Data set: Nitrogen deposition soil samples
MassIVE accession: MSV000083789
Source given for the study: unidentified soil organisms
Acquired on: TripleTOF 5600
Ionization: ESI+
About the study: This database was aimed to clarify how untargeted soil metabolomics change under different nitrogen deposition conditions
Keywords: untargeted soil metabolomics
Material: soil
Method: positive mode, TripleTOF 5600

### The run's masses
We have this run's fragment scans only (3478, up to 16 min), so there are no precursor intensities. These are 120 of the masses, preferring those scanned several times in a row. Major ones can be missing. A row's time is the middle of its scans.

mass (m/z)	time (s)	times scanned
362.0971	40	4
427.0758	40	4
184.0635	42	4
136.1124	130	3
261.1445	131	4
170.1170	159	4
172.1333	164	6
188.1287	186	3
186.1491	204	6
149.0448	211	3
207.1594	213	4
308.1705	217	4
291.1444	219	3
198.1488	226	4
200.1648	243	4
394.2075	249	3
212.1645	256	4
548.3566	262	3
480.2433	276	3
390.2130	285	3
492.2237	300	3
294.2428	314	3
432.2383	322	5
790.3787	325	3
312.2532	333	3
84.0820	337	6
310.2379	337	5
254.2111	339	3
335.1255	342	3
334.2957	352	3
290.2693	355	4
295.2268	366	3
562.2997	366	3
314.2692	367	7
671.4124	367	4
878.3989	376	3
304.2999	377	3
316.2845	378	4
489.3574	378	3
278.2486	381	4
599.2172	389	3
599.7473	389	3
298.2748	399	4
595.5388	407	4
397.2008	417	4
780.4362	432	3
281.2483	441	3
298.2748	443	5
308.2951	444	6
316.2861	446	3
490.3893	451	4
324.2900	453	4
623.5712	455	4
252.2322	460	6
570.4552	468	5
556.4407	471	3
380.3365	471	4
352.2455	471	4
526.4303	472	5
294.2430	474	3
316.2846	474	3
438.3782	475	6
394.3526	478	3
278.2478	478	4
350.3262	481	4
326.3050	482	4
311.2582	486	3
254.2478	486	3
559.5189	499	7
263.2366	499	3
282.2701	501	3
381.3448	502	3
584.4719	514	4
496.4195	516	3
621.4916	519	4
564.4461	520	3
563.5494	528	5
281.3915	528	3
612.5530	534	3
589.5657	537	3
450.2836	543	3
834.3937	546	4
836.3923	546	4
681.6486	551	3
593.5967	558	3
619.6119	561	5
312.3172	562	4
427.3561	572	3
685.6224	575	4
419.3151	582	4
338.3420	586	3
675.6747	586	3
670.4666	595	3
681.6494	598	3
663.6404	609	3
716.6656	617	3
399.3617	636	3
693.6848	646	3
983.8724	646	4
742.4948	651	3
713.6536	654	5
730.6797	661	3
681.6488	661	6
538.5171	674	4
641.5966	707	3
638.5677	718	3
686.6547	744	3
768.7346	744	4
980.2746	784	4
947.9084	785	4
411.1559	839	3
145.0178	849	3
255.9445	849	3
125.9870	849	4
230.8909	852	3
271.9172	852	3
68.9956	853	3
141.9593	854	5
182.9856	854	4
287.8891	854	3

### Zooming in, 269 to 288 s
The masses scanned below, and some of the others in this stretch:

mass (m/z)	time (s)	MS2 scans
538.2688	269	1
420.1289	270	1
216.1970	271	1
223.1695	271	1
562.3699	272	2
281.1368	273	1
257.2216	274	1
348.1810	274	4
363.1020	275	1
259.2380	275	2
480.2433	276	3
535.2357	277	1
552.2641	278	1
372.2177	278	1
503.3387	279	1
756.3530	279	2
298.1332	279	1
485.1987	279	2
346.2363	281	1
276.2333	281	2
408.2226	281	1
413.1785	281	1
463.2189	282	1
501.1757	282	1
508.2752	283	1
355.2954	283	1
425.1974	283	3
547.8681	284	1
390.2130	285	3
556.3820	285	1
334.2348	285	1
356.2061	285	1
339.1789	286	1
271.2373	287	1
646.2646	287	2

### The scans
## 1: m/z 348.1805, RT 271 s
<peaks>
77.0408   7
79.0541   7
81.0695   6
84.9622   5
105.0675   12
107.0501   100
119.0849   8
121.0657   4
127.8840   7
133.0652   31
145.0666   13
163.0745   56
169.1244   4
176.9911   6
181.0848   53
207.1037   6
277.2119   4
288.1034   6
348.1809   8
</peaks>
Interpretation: [M+NH4]+ of C19H22O5; best candidate, uncertain: OCC(O)COc1ccc(Cc2ccc(OCC3CO3)cc2)cc1. Estimated probability 0.59.
Candidates for C19H22O5 [M+NH4]+, with the chance of each:
- 0.59 OCC(O)COc1ccc(Cc2ccc(OCC3CO3)cc2)cc1
- 0.41 none of these
Annotated peaks:
- 79.0541 C6H7+
- 81.0695 C6H9+
- 107.0501 C7H7O+
- 119.0849 C9H11+
- 121.0657 C8H9O+
- 133.0652 C9H9O+
- 145.0666 C10H9O+
- 163.0745 C10H11O2+
- 181.0848 C10H13O3+
- 207.1037 C12H15O3+
- 348.1809 C19H26NO5+ (precursor)

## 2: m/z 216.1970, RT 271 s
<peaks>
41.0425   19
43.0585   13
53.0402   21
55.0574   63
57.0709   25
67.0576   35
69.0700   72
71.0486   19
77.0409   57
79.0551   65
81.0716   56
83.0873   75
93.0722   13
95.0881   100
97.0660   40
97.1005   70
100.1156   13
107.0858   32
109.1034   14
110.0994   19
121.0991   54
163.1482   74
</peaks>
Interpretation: Composition C12H26NO2+; not identified further. Some main peaks are unassigned, so the spectrum may be mixed.

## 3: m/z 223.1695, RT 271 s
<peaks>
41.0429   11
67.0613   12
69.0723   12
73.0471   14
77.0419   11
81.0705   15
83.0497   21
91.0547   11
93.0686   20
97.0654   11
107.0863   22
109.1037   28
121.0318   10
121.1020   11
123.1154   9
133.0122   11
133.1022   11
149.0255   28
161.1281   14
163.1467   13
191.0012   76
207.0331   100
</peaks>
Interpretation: C14H23O2+; most likely C14H22O2 as [M+H]+. No structure assigned. Some main peaks are unassigned, so the spectrum may be mixed.

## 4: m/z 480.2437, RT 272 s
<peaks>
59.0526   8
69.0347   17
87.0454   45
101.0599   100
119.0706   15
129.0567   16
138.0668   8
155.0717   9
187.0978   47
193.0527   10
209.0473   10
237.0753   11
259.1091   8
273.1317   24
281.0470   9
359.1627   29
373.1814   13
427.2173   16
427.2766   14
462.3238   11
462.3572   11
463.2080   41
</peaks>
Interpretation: C21H38NO11+; most likely C21H34O11 as [M+NH4]+. No structure assigned. A better scan would help confirm this. Estimated probability 0.88.
Candidates for C21H34O11 [M+NH4]+, with the chance of each:
- 0.10 COC(=O)CC(C)OC(=O)CC(C)OC(=O)CC(C)OC(=O)CC(C)OC(=O)CC(C)O (in silico)
- 0.04 COC(C)CC(=O)OC(C)CC(=O)OC(C)CC(=O)OC(C)CC(=O)OC(C)CC(=O)O (in silico)
- 0.86 none of these
Annotated peaks:
- 69.0347 C4H5O+
- 87.0454 C4H7O2+
- 101.0599 C5H9O2+
- 119.0706 C5H11O3+
- 155.0717 C8H11O3+
- 187.0978 C9H15O4+
- 237.0753 C12H13O5+
- 273.1317 C13H21O6+
- 427.2173 C18H35O11+

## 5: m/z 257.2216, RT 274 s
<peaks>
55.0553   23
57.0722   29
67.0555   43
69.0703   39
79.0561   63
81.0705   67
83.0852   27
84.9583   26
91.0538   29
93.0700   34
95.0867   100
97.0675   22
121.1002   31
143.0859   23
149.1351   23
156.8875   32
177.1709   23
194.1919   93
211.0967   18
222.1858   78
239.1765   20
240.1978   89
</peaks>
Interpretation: Best ion formula, uncertain: C14H29N2O2+. This ion alone may not settle the call. Estimated probability 0.54.
Annotated peaks:
- 55.0553 C4H7+
- 67.0555 C5H7+
- 69.0703 C5H9+
- 81.0705 C6H9+
- 83.0852 C6H11+
- 91.0538 C7H7+
- 93.0700 C7H9+
- 95.0867 C7H11+
- 121.1002 C9H13+
- 194.1919 C13H24N+
- 222.1858 C14H24NO+
- 240.1978 C14H26NO2+

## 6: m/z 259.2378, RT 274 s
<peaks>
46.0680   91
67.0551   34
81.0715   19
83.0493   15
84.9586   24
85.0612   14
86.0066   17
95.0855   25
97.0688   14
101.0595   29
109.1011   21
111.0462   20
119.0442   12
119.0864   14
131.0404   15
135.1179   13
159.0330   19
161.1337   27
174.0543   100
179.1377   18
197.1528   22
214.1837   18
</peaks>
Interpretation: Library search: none. Formula: undetermined. Low-mass fragments fit 67.0551 C5H7+.

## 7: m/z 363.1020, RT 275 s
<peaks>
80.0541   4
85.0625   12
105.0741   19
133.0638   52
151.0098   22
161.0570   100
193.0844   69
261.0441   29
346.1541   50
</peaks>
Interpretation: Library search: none. Candidate ion formulas, none certain: C17H19N2O5S+, score 0.19.

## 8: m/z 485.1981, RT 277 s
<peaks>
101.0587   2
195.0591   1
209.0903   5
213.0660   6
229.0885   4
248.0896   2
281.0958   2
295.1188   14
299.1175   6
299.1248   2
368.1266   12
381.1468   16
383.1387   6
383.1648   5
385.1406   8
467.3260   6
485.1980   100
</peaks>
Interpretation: Comes out with scan 4, and together they fit one molecule, C21H34O11, as [M+NH4]+ there and [M+Na]+ here. That would make the ion C21H34NaO11+.

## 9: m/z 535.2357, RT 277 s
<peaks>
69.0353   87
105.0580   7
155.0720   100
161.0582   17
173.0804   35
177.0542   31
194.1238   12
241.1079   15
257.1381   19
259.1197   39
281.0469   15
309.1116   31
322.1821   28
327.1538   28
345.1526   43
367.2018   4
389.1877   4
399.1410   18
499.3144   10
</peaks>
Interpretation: Best ion formula, uncertain: C24H39O13+. This ion alone may not settle the call. Estimated probability 0.73.
Annotated peaks:
- 155.0720 C8H11O3+
- 161.0582 C10H9O2+
- 173.0804 C8H13O4+
- 177.0542 C10H9O3+
- 241.1079 C12H17O5+
- 257.1381 C13H21O5+
- 259.1197 C12H19O6+
- 281.0469 C16H9O5+
- 345.1526 C16H25O8+

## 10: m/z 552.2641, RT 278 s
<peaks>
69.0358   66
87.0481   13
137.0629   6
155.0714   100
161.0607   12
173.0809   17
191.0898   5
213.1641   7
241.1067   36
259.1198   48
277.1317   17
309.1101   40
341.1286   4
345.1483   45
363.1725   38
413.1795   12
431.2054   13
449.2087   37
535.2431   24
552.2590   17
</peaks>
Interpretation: Composition C24H42NO13+; not identified further. A better scan would help confirm this. Estimated probability 0.97.
Annotated peaks:
- 155.0714 C8H11O3+
- 161.0607 C10H9O2+
- 173.0809 C8H13O4+
- 191.0898 C8H15O5+
- 213.1641 C16H21+
- 241.1067 C12H17O5+
- 259.1198 C12H19O6+
- 535.2431 C24H39O13+
- 552.2590 C24H42NO13+ (precursor)

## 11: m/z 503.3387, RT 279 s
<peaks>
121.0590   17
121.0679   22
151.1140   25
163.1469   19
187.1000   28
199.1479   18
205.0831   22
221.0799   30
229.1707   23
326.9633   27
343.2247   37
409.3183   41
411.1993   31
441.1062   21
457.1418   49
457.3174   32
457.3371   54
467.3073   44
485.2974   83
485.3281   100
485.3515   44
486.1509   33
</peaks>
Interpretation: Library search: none. Formula: undetermined. Losses from the precursor: H2O to 485.3281, CH2O2 to 457.3371.

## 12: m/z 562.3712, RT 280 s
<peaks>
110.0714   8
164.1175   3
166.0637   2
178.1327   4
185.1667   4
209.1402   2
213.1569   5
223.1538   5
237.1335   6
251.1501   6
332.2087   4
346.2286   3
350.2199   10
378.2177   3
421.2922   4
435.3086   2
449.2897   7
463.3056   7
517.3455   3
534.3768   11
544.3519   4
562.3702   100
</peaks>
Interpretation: C28H48N7O5+; most likely C28H47N7O5 as [M+H]+. No structure assigned. Estimated probability 0.77. Likely class: Carboxylic acids and derivatives.
Annotated peaks:
- 110.0714 C5H8N3+
- 164.1175 C9H14N3+
- 166.0637 C12H8N+
- 178.1327 C10H16N3+
- 185.1667 C10H21N2O+
- 237.1335 C11H17N4O2+
- 251.1501 C12H19N4O2+
- 332.2087 C17H26N5O2+
- 350.2199 C17H28N5O3+
- 463.3056 C23H39N6O4+
- 517.3455 C27H45N6O4+
- 534.3768 C27H48N7O4+
- 562.3702 C28H48N7O5+ (precursor)

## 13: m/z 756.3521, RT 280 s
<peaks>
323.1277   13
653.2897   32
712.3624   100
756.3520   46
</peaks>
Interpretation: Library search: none. Candidate ion formulas, none certain: C47H50NO8+, score 0.25. Losses from the precursor: CO2 to 712.3624.

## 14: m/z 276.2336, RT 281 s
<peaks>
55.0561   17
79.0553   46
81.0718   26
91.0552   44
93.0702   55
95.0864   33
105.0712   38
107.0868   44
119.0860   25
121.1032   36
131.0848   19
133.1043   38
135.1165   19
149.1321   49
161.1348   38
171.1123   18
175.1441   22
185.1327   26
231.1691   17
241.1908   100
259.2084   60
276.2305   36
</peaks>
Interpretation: Best ion formula, uncertain: C18H30NO+. Estimated probability 0.57.
Candidates for C18H29NO [M+H]+, with the chance of each:
- 0.04 Corydendramine B, CCC=CC=CCCC=CC=CC1CCC(O)C(C)N1
- 0.03 CC12CCC(=O)CC1CCC1C3CCCC3(N)CCC12
- 0.03 CC12CCCC1C1CCC3NCCC(=O)C3(C)C1CC2
- 0.90 none of these
Annotated peaks:
- 79.0553 C6H7+
- 91.0552 C7H7+
- 93.0702 C7H9+
- 95.0864 C7H11+
- 105.0712 C8H9+
- 107.0868 C8H11+
- 119.0860 C9H11+
- 131.0848 C10H11+
- 135.1165 C10H15+
- 149.1321 C11H17+
- 259.2084 C18H27O+
- 276.2305 C18H30NO+ (precursor)

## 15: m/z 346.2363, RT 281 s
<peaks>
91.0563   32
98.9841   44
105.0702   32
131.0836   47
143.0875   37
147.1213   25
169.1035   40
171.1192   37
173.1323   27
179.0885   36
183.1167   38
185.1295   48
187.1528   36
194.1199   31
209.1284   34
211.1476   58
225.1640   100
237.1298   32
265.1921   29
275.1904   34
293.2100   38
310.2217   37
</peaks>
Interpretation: Best ion formula, uncertain: C21H32NO3+. Some main peaks are unassigned, so the spectrum may be mixed.

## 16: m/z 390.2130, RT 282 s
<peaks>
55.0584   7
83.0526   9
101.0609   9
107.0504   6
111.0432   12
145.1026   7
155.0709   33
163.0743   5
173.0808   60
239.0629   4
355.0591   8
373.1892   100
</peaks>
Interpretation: C18H32NO8+; most likely C18H28O8 as [M+NH4]+. No structure assigned. Estimated probability 0.96. Likely class: Carboxylic acids and derivatives.
Candidates for C18H28O8 [M+NH4]+, with the chance of each:
- 0.11 O=C1CCCCC(=O)OCCOC(=O)CCCCC(=O)OCCCCO1 (in silico)
- 0.89 none of these
Annotated peaks:
- 101.0609 C5H9O2+
- 107.0504 C7H7O+
- 111.0432 C6H7O2+
- 145.1026 C11H13+
- 155.0709 C8H11O3+
- 163.0743 C10H11O2+
- 173.0808 C8H13O4+
- 373.1892 C18H29O8+

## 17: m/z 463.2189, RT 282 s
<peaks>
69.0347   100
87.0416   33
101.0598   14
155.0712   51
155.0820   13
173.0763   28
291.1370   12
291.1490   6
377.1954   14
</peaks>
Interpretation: C21H35O11+; most likely C21H34O11 as [M+H]+. No structure assigned. Estimated probability 0.86.
Candidates for C21H34O11 [M+H]+, with the chance of each:
- 0.19 COC(=O)CC(C)OC(=O)CC(C)OC(=O)CC(C)OC(=O)CC(C)OC(=O)CC(C)O (in silico)
- 0.81 none of these
Annotated peaks:
- 69.0347 C4H5O+
- 101.0598 C5H9O2+
- 155.0712 C8H11O3+

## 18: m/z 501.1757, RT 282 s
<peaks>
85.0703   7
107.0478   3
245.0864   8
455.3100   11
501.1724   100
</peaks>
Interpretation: Appears at about the same time as scan 17, and together they fit one molecule, C21H34O11, as [M+H]+ there and [M+K]+ here. The ion is then C21H34KO11+.

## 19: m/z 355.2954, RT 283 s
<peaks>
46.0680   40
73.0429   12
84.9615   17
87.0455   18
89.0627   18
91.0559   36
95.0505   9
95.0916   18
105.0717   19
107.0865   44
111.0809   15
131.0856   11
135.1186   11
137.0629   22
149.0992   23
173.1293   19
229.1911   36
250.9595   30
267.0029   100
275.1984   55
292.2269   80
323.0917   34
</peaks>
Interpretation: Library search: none. Formula: undetermined. Low-mass fragments fit 135.1186 C10H15+, 107.0865 C8H11+, 95.0505 C6H7O+, 87.0455 C4H7O2+.

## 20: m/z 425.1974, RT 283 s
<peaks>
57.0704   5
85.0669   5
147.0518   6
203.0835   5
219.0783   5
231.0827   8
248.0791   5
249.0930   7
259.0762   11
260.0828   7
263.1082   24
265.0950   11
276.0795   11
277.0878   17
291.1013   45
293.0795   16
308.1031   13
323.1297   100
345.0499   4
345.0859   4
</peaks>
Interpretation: C25H29O6+; most likely C25H28O6 as [M+H]+. No structure assigned. Estimated probability 0.70.
Annotated peaks:
- 57.0704 C4H9+
- 203.0835 C16H11+
- 219.0783 C16H11O+
- 231.0827 C17H11O+
- 249.0930 C17H13O2+
- 263.1082 C18H15O2+
- 277.0878 C18H13O3+
- 291.1013 C19H15O3+
- 293.0795 C18H13O4+
- 323.1297 C20H19O4+

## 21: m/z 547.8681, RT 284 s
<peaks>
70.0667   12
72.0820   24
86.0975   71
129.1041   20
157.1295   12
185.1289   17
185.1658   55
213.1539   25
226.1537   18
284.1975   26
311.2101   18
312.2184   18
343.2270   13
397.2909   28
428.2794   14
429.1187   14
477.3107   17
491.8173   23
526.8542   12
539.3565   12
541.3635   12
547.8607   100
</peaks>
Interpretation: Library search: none. Formula: undetermined. Low-mass fragments fit 86.0975 C5H12N+, 72.0820 C4H10N+, 70.0667 C4H8N+. Commonly read as 86.0975 (leucine or isoleucine immonium), 70.0667 (proline immonium), though other structures fit.

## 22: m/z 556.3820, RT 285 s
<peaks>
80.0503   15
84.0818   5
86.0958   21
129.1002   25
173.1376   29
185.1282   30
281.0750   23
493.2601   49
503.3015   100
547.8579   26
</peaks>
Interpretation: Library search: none. Formula: undetermined. Low-mass fragments fit 86.0958 C5H12N+, 84.0818 C5H10N+, 80.0503 C5H6N+. Commonly read as 86.0958 (leucine or isoleucine immonium), though other structures fit.

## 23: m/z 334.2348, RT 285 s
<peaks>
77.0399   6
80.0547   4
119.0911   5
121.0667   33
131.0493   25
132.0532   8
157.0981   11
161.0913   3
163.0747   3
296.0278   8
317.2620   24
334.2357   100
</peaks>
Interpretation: Best ion formula, uncertain: C18H33NNaO3+. This ion alone may not settle the call.

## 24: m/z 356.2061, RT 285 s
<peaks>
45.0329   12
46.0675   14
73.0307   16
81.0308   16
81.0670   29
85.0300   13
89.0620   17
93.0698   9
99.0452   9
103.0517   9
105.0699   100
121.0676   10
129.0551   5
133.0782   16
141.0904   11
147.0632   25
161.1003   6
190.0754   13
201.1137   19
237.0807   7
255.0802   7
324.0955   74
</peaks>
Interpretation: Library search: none. Formula: undetermined. Low-mass fragments fit 85.0300 C4H5O2+, 45.0329 C2H5O+.

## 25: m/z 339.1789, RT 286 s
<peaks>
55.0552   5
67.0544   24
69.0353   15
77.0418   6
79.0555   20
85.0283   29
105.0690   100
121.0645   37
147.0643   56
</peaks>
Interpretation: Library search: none. Candidate ion formulas, none certain: C18H27O6+, score 0.57. The first would be C18H26O6 as [M+H]+. Assuming C18H27O6+: fragment formulas: 147.0643 C6H11O4+, 121.0645 C8H9O+, 105.0690 C8H9+, 85.0283 C4H5O2+, 79.0555 C6H7+, 67.0544 C5H7+, 55.0552 C4H7+.

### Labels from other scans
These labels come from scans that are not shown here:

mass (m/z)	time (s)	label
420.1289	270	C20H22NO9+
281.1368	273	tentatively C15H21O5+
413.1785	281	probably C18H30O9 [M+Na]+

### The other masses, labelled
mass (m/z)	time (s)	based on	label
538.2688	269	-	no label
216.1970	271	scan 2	probably C12H26NO2+ (the spectrum may be mixed)
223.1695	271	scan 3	probably C14H22O2 [M+H]+ (the spectrum may be mixed)
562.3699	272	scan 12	probably C28H47N7O5 [M+H]+
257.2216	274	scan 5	tentatively C14H29N2O2+
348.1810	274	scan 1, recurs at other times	tentatively OCC(O)COc1ccc(Cc2ccc(OCC3CO3)cc2)cc1, C19H22O5 [M+NH4]+ (perhaps background, or a peak's tail)
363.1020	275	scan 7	no label
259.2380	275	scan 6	no label
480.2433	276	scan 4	probably C21H34O11 [M+NH4]+
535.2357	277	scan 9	tentatively C24H39O13+
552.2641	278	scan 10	probably C24H42NO13+
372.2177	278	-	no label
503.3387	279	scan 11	no label
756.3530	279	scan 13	no label
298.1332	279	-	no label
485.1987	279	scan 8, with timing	probably [M+Na]+ of the molecule that gives 463.2189 (C21H34O11)
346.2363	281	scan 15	tentatively C21H32NO3+ (the spectrum may be mixed)
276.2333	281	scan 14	tentatively C18H30NO+
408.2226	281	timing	probably [M+NH4]+ of the molecule that gives 413.1785 (C18H30O9)
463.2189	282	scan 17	probably C21H34O11 [M+H]+
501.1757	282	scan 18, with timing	probably [M+K]+ of the molecule that gives 463.2189 (C21H34O11)
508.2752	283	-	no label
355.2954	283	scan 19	no label
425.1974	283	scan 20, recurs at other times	probably C25H28O6 [M+H]+ (perhaps background, or a peak's tail)
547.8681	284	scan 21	no label
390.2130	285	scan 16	probably C18H28O8 [M+NH4]+
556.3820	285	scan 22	no label
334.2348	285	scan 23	tentatively C18H33NNaO3+
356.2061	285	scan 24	no label
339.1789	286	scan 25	no label
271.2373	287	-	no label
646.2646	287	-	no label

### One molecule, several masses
- At 281 s, 2 masses probably come from one molecule, C18H30O9: 413.1785 [M+Na]+ and 408.2226 [M+NH4]+.
- At 282 s, 3 masses probably come from one molecule, C21H34O11: 463.2189 [M+H]+, 485.1987 [M+Na]+ and 501.1757 [M+K]+.